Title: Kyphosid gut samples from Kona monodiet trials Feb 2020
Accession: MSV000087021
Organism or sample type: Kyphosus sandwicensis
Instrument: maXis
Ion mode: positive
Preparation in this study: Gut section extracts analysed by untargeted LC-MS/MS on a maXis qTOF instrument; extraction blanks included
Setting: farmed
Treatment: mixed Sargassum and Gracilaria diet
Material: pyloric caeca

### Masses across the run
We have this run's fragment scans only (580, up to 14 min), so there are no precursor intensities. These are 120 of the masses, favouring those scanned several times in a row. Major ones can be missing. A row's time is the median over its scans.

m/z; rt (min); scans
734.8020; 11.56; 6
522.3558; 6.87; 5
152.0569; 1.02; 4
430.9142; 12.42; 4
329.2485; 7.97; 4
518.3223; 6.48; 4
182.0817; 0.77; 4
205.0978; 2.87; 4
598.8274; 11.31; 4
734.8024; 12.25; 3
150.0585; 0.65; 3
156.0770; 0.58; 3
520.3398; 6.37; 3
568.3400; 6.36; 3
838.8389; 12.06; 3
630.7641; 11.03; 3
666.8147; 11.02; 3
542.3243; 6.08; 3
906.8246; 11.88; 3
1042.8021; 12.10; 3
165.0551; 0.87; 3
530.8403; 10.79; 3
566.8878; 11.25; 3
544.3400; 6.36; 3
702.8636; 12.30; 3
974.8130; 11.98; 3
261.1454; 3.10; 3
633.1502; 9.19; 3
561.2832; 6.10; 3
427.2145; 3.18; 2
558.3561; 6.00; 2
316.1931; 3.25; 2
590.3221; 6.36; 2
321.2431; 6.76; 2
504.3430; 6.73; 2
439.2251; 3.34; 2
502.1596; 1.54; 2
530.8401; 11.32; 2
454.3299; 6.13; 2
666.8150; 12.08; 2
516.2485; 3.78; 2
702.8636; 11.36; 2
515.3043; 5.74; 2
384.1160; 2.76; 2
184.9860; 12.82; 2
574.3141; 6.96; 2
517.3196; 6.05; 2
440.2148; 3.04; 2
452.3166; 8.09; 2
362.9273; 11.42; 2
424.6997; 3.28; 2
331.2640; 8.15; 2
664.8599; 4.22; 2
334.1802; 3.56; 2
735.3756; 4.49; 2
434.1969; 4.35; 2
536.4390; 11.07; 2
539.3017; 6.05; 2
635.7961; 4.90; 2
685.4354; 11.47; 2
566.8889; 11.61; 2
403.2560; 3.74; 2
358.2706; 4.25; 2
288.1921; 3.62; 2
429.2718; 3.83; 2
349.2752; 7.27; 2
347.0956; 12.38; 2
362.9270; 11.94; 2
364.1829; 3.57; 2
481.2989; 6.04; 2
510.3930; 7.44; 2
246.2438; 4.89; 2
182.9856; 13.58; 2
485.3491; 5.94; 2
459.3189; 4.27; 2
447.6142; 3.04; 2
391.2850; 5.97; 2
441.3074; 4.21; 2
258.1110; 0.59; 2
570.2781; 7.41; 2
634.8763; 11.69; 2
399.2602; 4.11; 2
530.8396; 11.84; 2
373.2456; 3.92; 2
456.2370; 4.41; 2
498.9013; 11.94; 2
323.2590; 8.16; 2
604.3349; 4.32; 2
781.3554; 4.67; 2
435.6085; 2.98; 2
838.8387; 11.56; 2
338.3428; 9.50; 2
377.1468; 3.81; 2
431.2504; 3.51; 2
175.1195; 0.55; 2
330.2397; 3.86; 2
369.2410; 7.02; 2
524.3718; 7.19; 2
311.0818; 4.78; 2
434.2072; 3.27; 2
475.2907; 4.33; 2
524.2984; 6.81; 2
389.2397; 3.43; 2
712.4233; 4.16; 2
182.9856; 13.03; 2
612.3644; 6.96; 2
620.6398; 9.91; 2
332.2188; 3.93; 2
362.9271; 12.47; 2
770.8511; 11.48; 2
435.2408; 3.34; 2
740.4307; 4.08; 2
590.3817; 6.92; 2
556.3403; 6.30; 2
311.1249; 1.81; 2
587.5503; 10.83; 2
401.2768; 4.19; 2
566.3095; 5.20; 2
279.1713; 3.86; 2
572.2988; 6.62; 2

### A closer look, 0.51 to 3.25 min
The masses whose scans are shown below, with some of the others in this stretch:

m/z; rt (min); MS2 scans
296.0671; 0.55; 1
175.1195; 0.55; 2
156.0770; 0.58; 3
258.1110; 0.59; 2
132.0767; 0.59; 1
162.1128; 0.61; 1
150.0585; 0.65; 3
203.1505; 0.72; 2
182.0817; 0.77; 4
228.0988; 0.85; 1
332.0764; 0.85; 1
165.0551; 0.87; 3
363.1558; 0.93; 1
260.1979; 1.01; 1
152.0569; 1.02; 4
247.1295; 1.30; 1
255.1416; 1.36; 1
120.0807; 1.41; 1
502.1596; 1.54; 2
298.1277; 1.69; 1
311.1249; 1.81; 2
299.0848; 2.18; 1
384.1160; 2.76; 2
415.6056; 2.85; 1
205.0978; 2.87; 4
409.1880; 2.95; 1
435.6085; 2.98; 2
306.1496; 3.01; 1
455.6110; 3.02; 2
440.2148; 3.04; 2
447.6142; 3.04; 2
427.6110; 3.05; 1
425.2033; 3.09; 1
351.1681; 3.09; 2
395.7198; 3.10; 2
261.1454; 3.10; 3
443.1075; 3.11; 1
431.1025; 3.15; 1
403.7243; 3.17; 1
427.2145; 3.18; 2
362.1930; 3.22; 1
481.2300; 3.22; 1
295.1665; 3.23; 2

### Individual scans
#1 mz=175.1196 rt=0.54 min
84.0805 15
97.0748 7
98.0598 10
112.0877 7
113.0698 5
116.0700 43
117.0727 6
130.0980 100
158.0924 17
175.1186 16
[M+H]+ of C6H14N4O2: Arginine, NC(N)=NCCCC(N)C(=O)O. Likely class: Carboxylic acids and derivatives.
Chance of each structure for C6H14N4O2 [M+H]+:
Arginine, NC(N)=NCCCC(N)C(=O)O, p=0.90
none of these, p=0.10
Fragment ions:
m/z 84.0805 C5H10N+
m/z 98.0598 C5H8NO+
m/z 113.0698 C5H9N2O+
m/z 116.0700 C5H10NO2+ from *CCCC(N)C(=O)O
m/z 130.0980 C5H12N3O+
m/z 158.0924 C6H12N3O2+
m/z 175.1186 C6H15N4O2+ (precursor)

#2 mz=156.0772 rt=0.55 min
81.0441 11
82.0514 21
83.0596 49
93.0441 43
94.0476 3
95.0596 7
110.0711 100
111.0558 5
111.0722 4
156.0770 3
Level 2: histidine | C6H9N3O2 | [M+H]+ | NC(Cc1cnc[nH]1)C(=O)O. Class: Organic acids and derivatives / Carboxylic acids and derivatives.
Fragment ions:
m/z 81.0441 C4H5N2+ from *Cc1cnc[nH]1
m/z 83.0596 C4H7N2+ from *Cc1cnc[nH]1
m/z 93.0441 C5H5N2+
m/z 95.0596 C5H7N2+
m/z 110.0711 C5H8N3+ histidine immonium
m/z 111.0558 C5H7N2O+
m/z 156.0770 C6H10N3O2+ (precursor)

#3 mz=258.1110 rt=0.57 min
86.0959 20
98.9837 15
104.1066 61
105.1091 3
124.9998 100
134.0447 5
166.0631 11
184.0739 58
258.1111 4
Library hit: Glycero-3-phosphocholine; C8H20NO6P; [M+H]+; P(=O)([O-])(OCC[N+](C)(C)C)OCC(O)CO. Class: Lipids and lipid-like molecules / Glycerophospholipids.
Fragment ions:
m/z 86.0959 C5H12N+
m/z 98.9837 H4O4P+
m/z 104.1066 C5H14NO+ choline
m/z 124.9998 C2H6O4P+
m/z 166.0631 C5H13NO3P+ from *P(=O)([O-])OCC[N+](C)(C)C
m/z 184.0739 C5H15NO4P+ phosphocholine head group
m/z 258.1111 C8H21NO6P+ (precursor)

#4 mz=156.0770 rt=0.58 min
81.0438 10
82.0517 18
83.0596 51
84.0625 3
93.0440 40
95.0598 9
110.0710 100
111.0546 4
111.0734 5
Neutral formula C6H9N3O2 ([M+H]+); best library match histidine, SMILES NC(Cc1cnc[nH]1)C(=O)O. Class: Carboxylic acids and derivatives.
Fragment ions:
m/z 81.0438 C4H5N2+ from *Cc1cnc[nH]1
m/z 83.0596 C4H7N2+ from *Cc1cnc[nH]1
m/z 93.0440 C5H5N2+
m/z 95.0598 C5H7N2+
m/z 110.0710 C5H8N3+ histidine immonium
m/z 111.0546 C5H7N2O+

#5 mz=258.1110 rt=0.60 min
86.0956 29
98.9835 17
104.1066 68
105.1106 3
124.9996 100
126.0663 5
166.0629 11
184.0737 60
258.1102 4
Neutral formula C8H20NO6P ([M+H]+); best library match Glycero-3-phosphocholine, SMILES C(COP(=O)([O-])OCC(O)CO)[N+](C)(C)C. Belongs to Lipids and lipid-like molecules / Glycerophospholipids.
Fragment ions:
m/z 86.0956 C5H12N+
m/z 98.9835 H4O4P+
m/z 104.1066 C5H14NO+ choline
m/z 124.9996 C2H6O4P+
m/z 166.0629 C5H13NO3P+ from *P(=O)([O-])OCC[N+](C)(C)C
m/z 184.0737 C5H15NO4P+ phosphocholine head group
m/z 258.1102 C8H21NO6P+ (precursor)

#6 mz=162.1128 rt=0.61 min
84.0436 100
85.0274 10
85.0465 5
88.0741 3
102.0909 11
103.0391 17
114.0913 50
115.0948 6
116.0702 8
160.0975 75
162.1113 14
Ion formula C7H16NO3+; adduct and structure open.
Fragment ions:
m/z 84.0436 C4H6NO+
m/z 85.0274 C4H5O2+
m/z 102.0909 C5H12NO+
m/z 103.0391 C4H7O3+
m/z 114.0913 C6H12NO+
m/z 116.0702 C5H10NO2+
m/z 162.1113 C7H16NO3+ (precursor)

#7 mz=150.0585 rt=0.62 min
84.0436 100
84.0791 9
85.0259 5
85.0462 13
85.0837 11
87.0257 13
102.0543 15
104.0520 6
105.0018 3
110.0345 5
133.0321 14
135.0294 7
Ion formula C5H12NO2S+; adduct and structure open.
Fragment ions:
m/z 84.0436 C4H6NO+
m/z 87.0257 C4H7S+
m/z 102.0543 C4H8NO2+
m/z 104.0520 C4H10NS+
m/z 133.0321 C5H9O2S+

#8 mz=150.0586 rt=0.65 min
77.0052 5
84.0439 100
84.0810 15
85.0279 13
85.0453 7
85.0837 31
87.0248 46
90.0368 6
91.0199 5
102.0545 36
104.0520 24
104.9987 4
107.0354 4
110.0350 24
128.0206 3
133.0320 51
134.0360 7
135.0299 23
Ion formula C5H12NO2S+; adduct and structure open.
Fragment ions:
m/z 77.0052 C2H5OS+
m/z 84.0439 C4H6NO+
m/z 84.0810 C5H10N+
m/z 85.0279 C4H5O2+
m/z 90.0368 C3H8NS+
m/z 102.0545 C4H8NO2+
m/z 104.0520 C4H10NS+
m/z 133.0320 C5H9O2S+

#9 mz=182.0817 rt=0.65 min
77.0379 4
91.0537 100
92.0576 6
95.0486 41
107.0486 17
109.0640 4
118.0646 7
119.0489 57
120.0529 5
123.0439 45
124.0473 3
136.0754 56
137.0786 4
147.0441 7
Putatively Tyrosine (C9H11NO3, [M+H]+): NC(Cc1ccc(O)cc1)C(=O)O. (Carboxylic acids and derivatives).
Fragment ions:
m/z 77.0379 C6H5+ phenyl
m/z 91.0537 C7H7+ benzyl/tropylium
m/z 95.0486 C6H7O+ from *c1ccc(O)cc1
m/z 107.0486 C7H7O+ hydroxybenzyl
m/z 109.0640 C7H9O+ from *Cc1ccc(O)cc1
m/z 118.0646 C8H8N+
m/z 119.0489 C8H7O+
m/z 123.0439 C7H7O2+
m/z 136.0754 C8H10NO+ tyrosine immonium
m/z 147.0441 C9H7O2+

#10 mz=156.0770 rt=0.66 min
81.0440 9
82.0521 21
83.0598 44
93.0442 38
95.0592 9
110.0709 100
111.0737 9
C6H9N3O2, seen as [M+H]+. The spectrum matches histidine, NC(Cc1cnc[nH]1)C(=O)O (MSI level 2). Class: Carboxylic acids and derivatives.
Fragment ions:
m/z 81.0440 C4H5N2+ from *Cc1cnc[nH]1
m/z 83.0598 C4H7N2+ from *Cc1cnc[nH]1
m/z 93.0442 C5H5N2+
m/z 95.0592 C5H7N2+
m/z 110.0709 C5H8N3+ histidine immonium

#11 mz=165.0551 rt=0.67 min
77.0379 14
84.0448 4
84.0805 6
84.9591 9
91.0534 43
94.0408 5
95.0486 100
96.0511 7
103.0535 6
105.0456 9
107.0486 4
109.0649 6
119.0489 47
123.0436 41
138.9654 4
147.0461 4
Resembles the [M+H-H2O]+ spectrum of Tropic acid (O=C(O)C(CO)c1ccccc1, m/z 149.0597); the precursor differs by +O. That gives C9H9O3+. Treat the relationship as a lead only.
Fragment ions:
m/z 77.0379 C6H5+
m/z 91.0534 C7H7+
m/z 95.0486 C6H7O+
m/z 103.0535 C8H7+
m/z 107.0486 C7H7O+
m/z 109.0649 C7H9O+
m/z 119.0489 C8H7O+
m/z 123.0436 C7H7O2+

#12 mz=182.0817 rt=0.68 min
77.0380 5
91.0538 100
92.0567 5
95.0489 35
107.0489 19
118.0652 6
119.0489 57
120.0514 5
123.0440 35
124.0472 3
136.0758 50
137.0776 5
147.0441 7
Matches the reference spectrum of Tyrosine. Formula C9H11NO3, ion [M+H]+, structure NC(Cc1ccc(O)cc1)C(=O)O. Compound class: Carboxylic acids and derivatives.
Fragment ions:
m/z 77.0380 C6H5+ phenyl
m/z 91.0538 C7H7+ benzyl/tropylium
m/z 95.0489 C6H7O+ from *c1ccc(O)cc1
m/z 107.0489 C7H7O+ hydroxybenzyl
m/z 118.0652 C8H8N+
m/z 119.0489 C8H7O+
m/z 123.0440 C7H7O2+
m/z 136.0758 C8H10NO+ tyrosine immonium
m/z 147.0441 C9H7O2+

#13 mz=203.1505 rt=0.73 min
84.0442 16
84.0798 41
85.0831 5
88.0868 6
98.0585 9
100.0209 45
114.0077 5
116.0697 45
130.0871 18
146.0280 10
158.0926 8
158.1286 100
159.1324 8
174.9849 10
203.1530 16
Ion C8H19N4O2+, likely [M+H]+ of C8H18N4O2; structure open. Likely class: Carboxylic acids and derivatives.
Fragment ions:
m/z 84.0442 C4H6NO+
m/z 84.0798 C5H10N+
m/z 88.0868 C3H10N3+
m/z 116.0697 C5H10NO2+
m/z 158.0926 C6H12N3O2+
m/z 158.1286 C7H16N3O+

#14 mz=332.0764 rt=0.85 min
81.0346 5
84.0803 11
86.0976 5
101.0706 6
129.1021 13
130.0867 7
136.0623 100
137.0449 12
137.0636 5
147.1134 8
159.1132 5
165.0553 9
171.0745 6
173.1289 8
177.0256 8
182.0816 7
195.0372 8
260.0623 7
[M+H]+ of C10H14N5O6P; probably Deoxyadenosine monophosphate, Nc1ncnc2c1ncn2C1CC(O)C(COP(=O)(O)O)O1 or a near isomer.
Chance of each structure for C10H14N5O6P [M+H]+:
Deoxyadenosine monophosphate, Nc1ncnc2c1ncn2C1CC(O)C(COP(=O)(O)O)O1, p=0.48
Nc1ncnc2c1ncn2C1CC(OP(=O)(O)O)C(CO)O1, p=0.13
Nc1ncnc2c1ncn2C1OC(COP(=O)(O)O)CC1O, p=0.03
none of these, p=0.36
Fragment ions:
m/z 84.0803 C5H10N+
m/z 101.0706 C4H9N2O+
m/z 129.1021 C6H13N2O+
m/z 130.0867 C6H12NO2+
m/z 159.1132 C7H15N2O2+

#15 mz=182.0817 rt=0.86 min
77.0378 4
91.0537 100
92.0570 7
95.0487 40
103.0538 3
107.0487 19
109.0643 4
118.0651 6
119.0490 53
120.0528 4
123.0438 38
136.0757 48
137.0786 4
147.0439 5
Tyrosine, C9H11NO3, [M+H]+, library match (level 2). SMILES c1cc(O)ccc1CC(N)C(=O)O. (Carboxylic acids and derivatives).
Fragment ions:
m/z 77.0378 C6H5+ phenyl
m/z 91.0537 C7H7+ benzyl/tropylium
m/z 95.0487 C6H7O+ from *c1ccc(O)cc1
m/z 103.0538 C8H7+
m/z 107.0487 C7H7O+ hydroxybenzyl
m/z 109.0643 C7H9O+ from *Cc1ccc(O)cc1
m/z 118.0651 C8H8N+
m/z 119.0490 C8H7O+
m/z 123.0438 C7H7O2+
m/z 136.0757 C8H10NO+ tyrosine immonium
m/z 147.0439 C9H7O2+

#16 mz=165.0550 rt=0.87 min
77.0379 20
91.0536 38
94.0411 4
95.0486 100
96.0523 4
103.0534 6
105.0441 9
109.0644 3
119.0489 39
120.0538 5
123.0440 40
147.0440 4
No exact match. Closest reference: Tropic acid, O=C(O)C(CO)c1ccccc1 ([M+H-H2O]+ 149.0597), shifted by +15.9949 (+O). That gives C9H9O3+. Suggests an extra oxygen (hydroxylated or oxidized form). The link is tentative.
Fragment ions:
m/z 77.0379 C6H5+
m/z 91.0536 C7H7+
m/z 95.0486 C6H7O+
m/z 103.0534 C8H7+
m/z 109.0644 C7H9O+
m/z 119.0489 C8H7O+
m/z 123.0440 C7H7O2+
m/z 147.0440 C9H7O2+

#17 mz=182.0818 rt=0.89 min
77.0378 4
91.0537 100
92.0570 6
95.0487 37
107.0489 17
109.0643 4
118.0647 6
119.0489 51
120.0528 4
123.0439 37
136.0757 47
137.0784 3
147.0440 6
[M+H]+ of Tyrosine (C9H11NO3); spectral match. NC(Cc1ccc(O)cc1)C(=O)O. Class: Carboxylic acids and derivatives.
Fragment ions:
m/z 77.0378 C6H5+ phenyl
m/z 91.0537 C7H7+ benzyl/tropylium
m/z 95.0487 C6H7O+ from *c1ccc(O)cc1
m/z 107.0489 C7H7O+ hydroxybenzyl
m/z 109.0643 C7H9O+ from *Cc1ccc(O)cc1
m/z 118.0647 C8H8N+
m/z 119.0489 C8H7O+
m/z 123.0439 C7H7O2+
m/z 136.0757 C8H10NO+ tyrosine immonium
m/z 147.0440 C9H7O2+

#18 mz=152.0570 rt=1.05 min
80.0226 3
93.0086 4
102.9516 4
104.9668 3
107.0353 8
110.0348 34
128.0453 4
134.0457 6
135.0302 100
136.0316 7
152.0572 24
Level 2: guanine | C5H5N5O | [M+H]+ | Nc1nc(=O)c2[nH]cnc2[nH]1 The isomer Isoguanine (Nc1nc(=O)[nH]c2nc[nH]c12) fits about as well. Compound class: Organoheterocyclic compounds > Imidazopyrimidines.
Fragment ions:
m/z 110.0348 C4H4N3O+
m/z 134.0457 C5H4N5+
m/z 135.0302 C5H3N4O+
m/z 152.0572 C5H6N5O+ (precursor)

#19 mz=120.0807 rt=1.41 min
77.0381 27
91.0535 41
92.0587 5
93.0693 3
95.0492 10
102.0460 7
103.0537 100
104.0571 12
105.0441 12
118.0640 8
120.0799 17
Ion formula C8H10N+; adduct and structure open.
Fragment ions:
m/z 77.0381 C6H5+
m/z 91.0535 C7H7+
m/z 103.0537 C8H7+
m/z 120.0799 C8H10N+ (precursor)

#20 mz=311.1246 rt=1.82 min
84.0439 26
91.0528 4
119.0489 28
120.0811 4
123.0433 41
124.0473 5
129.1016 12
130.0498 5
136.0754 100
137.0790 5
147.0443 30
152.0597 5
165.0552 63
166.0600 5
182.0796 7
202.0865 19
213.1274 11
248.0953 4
[M+H]+ of Glutamyltyrosine (C14H18N2O6); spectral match. NC(CCC(=O)NC(Cc1ccc(O)cc1)C(=O)O)C(=O)O. Class: Organic acids and derivatives > Carboxylic acids and derivatives.
Fragment ions:
m/z 84.0439 C4H6NO+
m/z 119.0489 C8H7O+
m/z 123.0433 C7H7O2+
m/z 130.0498 C5H8NO3+ from *C(=O)CCC(N)C(=O)O
m/z 136.0754 C8H10NO+ tyrosine immonium
m/z 147.0443 C9H7O2+
m/z 165.0552 C9H9O3+ from *C(Cc1ccc(O)cc1)C(=O)O
m/z 202.0865 C12H12NO2+

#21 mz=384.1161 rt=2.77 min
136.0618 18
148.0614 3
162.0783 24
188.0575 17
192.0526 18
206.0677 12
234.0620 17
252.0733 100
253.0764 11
[M+H]+, C14H17N5O8, O=C(O)CC(Nc1ncnc2c1ncn2C1OC(CO)C(O)C1O)C(=O)O, S-N6-succinyladenosine [level 2]. (Purine nucleosides).
Fragment ions:
m/z 136.0618 C5H6N5+ protonated adenine
m/z 148.0614 C6H6N5+
m/z 162.0783 C9H10N2O+•
m/z 188.0575 C10H8N2O2+•
m/z 192.0526 C9H8N2O3+•
m/z 206.0677 C8H8N5O2+
m/z 234.0620 C9H8N5O3+

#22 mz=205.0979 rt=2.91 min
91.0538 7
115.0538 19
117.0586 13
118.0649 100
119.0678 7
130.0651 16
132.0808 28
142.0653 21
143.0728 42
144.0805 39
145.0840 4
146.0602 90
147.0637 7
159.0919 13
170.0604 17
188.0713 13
Neutral formula C11H12N2O2 ([M+H]+); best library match Tryptophan, SMILES NC(Cc1c[nH]c2ccccc12)C(=O)O. Compound class: Organoheterocyclic compounds > Indoles and derivatives.
Fragment ions:
m/z 91.0538 C7H7+
m/z 115.0538 C9H7+
m/z 118.0649 C8H8N+ from *c1c[nH]c2ccccc12
m/z 130.0651 C9H8N+ indolylmethyl (quinolinium)
m/z 132.0808 C9H10N+ from *Cc1c[nH]c2ccccc12
m/z 142.0653 C10H8N+
m/z 143.0728 C10H9N+•
m/z 144.0805 C10H10N+
m/z 146.0602 C9H8NO+
m/z 159.0919 C10H11N2+ tryptophan immonium
m/z 170.0604 C11H8NO+

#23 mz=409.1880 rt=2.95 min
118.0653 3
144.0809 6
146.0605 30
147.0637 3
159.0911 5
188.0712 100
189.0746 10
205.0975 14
Ion formula C22H25N4O4+; adduct and structure open. Likely class: Indoles and derivatives.
Fragment ions:
m/z 144.0809 C10H10N+
m/z 146.0605 C9H8NO+
m/z 159.0911 C10H11N2+
m/z 188.0712 C11H10NO2+
m/z 205.0975 C11H13N2O2+

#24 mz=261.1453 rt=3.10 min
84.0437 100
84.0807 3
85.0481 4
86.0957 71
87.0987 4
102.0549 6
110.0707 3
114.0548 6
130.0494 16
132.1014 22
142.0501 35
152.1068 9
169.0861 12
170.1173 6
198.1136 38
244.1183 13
[M+H]+ of C11H20N2O5: gamma-Glutamylleucine, CC(C)CC(NC(=O)CCC(N)C(=O)O)C(=O)O, or an isomer much like it. Likely class: Carboxylic acids and derivatives.
Chance of each structure for C11H20N2O5 [M+H]+:
gamma-Glutamylleucine, CC(C)CC(NC(=O)CCC(N)C(=O)O)C(=O)O, p=0.48
gamma-Glu-Ile, CCC(C)C(NC(=O)CCC(N)C(=O)O)C(=O)O, p=0.05
CC(C)CC(NC(CCC(N)=O)C(=O)O)C(=O)O, p=0.04
Glu-Leu, CC(C)CC(NC(=O)C(N)CCC(=O)O)C(=O)O, p=0.03
none of these, p=0.40
Fragment ions:
m/z 84.0437 C4H6NO+
m/z 86.0957 C5H12N+
m/z 102.0549 C4H8NO2+
m/z 114.0548 C5H8NO2+
m/z 130.0494 C5H8NO3+
m/z 132.1014 C6H14NO2+
m/z 142.0501 C6H8NO3+
m/z 152.1068 C9H14NO+
m/z 169.0861 C9H13O3+
m/z 170.1173 C9H16NO2+
m/z 244.1183 C11H18NO5+

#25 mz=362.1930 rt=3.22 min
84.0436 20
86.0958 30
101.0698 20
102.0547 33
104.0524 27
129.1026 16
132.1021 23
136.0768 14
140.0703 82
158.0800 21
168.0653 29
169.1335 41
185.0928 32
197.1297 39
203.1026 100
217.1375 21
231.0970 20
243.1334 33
Ion C15H28N3O7+, likely [M+H]+ of C15H27N3O7; structure open.
Fragment ions:
m/z 84.0436 C4H6NO+
m/z 86.0958 C5H12N+
m/z 101.0698 C4H9N2O+
m/z 102.0547 C4H8NO2+
m/z 129.1026 C6H13N2O+
m/z 132.1021 C6H14NO2+
m/z 140.0703 C7H10NO2+
m/z 158.0800 C7H12NO3+
m/z 168.0653 C8H10NO3+
m/z 169.1335 C9H17N2O+
m/z 203.1026 C8H15N2O4+
m/z 231.0970 C9H15N2O5+
m/z 243.1334 C11H19N2O4+

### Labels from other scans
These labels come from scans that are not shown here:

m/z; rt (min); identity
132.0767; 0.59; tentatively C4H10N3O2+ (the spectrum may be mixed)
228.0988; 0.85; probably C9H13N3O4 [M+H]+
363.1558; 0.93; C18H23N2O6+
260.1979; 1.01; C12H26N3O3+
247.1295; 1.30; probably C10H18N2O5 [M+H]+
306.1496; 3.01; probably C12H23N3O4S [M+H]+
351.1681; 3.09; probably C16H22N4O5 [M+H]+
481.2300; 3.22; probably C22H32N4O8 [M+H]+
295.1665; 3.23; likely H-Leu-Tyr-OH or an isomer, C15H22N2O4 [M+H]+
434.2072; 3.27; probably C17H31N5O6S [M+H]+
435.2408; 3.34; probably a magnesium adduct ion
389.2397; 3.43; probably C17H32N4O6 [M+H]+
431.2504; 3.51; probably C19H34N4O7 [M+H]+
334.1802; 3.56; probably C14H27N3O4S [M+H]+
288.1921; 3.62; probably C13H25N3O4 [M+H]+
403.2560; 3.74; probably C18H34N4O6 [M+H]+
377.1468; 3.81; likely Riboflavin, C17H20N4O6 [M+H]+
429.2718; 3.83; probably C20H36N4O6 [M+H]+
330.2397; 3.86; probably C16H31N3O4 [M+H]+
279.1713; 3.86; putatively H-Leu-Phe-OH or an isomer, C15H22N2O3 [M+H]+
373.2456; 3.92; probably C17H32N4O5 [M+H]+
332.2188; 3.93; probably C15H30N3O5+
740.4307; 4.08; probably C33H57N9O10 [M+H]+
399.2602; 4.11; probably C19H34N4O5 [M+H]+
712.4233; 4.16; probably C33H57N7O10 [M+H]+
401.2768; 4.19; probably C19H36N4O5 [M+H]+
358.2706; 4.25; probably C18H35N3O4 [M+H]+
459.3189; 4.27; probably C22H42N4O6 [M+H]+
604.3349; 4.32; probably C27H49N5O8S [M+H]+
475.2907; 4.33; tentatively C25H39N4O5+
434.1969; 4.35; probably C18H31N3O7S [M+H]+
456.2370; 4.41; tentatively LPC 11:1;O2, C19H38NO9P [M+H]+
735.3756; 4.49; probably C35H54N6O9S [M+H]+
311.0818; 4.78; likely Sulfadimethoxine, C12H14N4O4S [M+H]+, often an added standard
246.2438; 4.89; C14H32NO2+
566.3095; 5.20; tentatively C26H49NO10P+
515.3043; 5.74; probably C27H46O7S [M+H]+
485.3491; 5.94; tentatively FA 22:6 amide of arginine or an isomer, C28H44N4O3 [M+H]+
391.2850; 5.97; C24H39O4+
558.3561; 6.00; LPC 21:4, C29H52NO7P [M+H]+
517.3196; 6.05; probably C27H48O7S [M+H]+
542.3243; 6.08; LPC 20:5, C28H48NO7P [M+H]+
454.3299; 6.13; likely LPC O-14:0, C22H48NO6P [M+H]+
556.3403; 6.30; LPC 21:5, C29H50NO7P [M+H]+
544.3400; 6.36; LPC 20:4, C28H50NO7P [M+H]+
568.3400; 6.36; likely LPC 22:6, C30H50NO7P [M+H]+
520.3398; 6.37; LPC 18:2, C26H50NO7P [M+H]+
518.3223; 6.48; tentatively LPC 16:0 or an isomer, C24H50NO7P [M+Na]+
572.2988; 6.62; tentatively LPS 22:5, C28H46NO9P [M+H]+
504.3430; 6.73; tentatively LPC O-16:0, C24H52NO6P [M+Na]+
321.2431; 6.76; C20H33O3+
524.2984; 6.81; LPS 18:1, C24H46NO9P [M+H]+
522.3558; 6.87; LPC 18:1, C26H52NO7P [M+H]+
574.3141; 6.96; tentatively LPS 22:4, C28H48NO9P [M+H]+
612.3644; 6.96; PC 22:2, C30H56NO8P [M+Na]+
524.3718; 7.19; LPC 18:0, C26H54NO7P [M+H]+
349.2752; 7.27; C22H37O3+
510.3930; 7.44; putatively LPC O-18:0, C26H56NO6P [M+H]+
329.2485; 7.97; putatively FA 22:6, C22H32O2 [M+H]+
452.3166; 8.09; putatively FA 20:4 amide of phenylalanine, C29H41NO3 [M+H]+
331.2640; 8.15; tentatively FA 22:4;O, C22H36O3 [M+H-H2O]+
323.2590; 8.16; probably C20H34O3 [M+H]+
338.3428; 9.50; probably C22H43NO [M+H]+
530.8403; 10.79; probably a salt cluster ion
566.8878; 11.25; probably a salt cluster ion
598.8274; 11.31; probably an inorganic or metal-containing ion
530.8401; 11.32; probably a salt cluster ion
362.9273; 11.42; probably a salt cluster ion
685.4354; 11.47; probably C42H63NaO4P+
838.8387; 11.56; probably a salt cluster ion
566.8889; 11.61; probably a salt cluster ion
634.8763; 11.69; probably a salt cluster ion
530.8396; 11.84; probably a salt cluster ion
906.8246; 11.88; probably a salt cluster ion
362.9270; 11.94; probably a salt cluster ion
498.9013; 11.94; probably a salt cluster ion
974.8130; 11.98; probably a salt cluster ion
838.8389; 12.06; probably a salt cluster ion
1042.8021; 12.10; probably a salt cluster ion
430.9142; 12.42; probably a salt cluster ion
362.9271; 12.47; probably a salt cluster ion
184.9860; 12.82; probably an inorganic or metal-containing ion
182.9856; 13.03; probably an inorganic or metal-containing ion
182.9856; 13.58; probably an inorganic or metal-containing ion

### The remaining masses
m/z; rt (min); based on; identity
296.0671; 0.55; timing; probably [M+K]+ of the molecule that gives 258.1110 (putatively Glycero-3-phosphocholine)
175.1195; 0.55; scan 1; Arginine, C6H14N4O2 [M+H]+
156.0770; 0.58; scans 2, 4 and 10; putatively histidine, C6H9N3O2 [M+H]+
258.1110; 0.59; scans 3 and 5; putatively Glycero-3-phosphocholine, C8H20NO6P [M+H]+
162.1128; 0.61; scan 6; C7H16NO3+
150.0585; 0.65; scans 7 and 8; C5H12NO2S+
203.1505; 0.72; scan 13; probably C8H18N4O2 [M+H]+
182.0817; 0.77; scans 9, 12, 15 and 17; putatively Tyrosine, C9H11NO3 [M+H]+
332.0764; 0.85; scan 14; likely Deoxyadenosine monophosphate or an isomer, C10H14N5O6P [M+H]+
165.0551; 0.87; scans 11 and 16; C9H9O3+
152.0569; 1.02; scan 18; putatively guanine or an isomer, C5H5N5O [M+H]+
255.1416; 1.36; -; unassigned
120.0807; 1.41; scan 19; C8H10N+
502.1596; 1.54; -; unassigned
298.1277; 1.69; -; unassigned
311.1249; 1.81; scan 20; putatively Glutamyltyrosine, C14H18N2O6 [M+H]+
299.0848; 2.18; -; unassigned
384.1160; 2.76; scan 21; putatively S-N6-succinyladenosine, C14H17N5O8 [M+H]+
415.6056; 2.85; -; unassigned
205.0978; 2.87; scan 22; putatively Tryptophan, C11H12N2O2 [M+H]+
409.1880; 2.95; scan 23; C22H25N4O4+
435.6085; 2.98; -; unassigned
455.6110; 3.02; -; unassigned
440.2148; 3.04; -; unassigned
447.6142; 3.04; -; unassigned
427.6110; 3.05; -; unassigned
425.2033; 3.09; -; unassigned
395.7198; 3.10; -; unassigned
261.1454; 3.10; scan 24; gamma-Glutamylleucine or an isomer, C11H20N2O5 [M+H]+
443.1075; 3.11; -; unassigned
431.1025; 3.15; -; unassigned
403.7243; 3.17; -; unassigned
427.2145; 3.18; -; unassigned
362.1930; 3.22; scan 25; probably C15H27N3O7 [M+H]+
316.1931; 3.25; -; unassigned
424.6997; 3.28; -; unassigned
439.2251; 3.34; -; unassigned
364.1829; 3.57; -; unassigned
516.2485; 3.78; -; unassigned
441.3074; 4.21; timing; probably [M+H-H2O]+ of the molecule that gives 459.3189 (C22H42N4O6)
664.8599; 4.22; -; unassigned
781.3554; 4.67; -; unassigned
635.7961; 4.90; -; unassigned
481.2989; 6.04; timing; probably [M+H-2H2O]+ of the molecule that gives 517.3196 (C27H48O7S)
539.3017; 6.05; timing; probably [M+Na]+ of the molecule that gives 517.3196 (C27H48O7S)
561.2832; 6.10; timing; probably [M+2Na-H]+ of the molecule that gives 517.3196 (C27H48O7S)
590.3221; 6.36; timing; probably [M+Na]+ of the molecule that gives 568.3400 (likely LPC 22:6)
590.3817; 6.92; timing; probably [M+H]+ of the molecule that gives 612.3644 (PC 22:2)
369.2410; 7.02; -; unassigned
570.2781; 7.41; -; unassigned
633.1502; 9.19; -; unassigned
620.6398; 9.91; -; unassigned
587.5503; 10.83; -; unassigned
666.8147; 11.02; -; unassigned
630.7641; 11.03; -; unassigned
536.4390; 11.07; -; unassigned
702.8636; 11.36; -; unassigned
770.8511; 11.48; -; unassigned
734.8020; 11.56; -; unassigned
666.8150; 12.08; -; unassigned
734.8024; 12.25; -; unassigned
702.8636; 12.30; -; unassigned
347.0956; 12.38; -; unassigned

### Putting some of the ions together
- At 0.59 min, 2 masses probably come from one molecule, putatively Glycero-3-phosphocholine (C8H20NO6P): 258.1110 [M+H]+ and 296.0671 [M+K]+.
- At 4.27 min, 2 masses probably come from one molecule, C22H42N4O6: 459.3189 [M+H]+ and 441.3074 [M+H-H2O]+.
- At 6.05 min, 4 masses probably come from one molecule, C27H48O7S: 517.3196 [M+H]+, 539.3017 [M+Na]+, 481.2989 [M+H-2H2O]+ and 561.2832 [M+2Na-H]+.
- At 6.36 min, 2 masses probably come from one molecule, likely LPC 22:6 (C30H50NO7P): 568.3400 [M+H]+ and 590.3221 [M+Na]+.
- At 6.96 min, 2 masses probably come from one molecule, PC 22:2 (C30H56NO8P): 612.3644 [M+Na]+ and 590.3817 [M+H]+.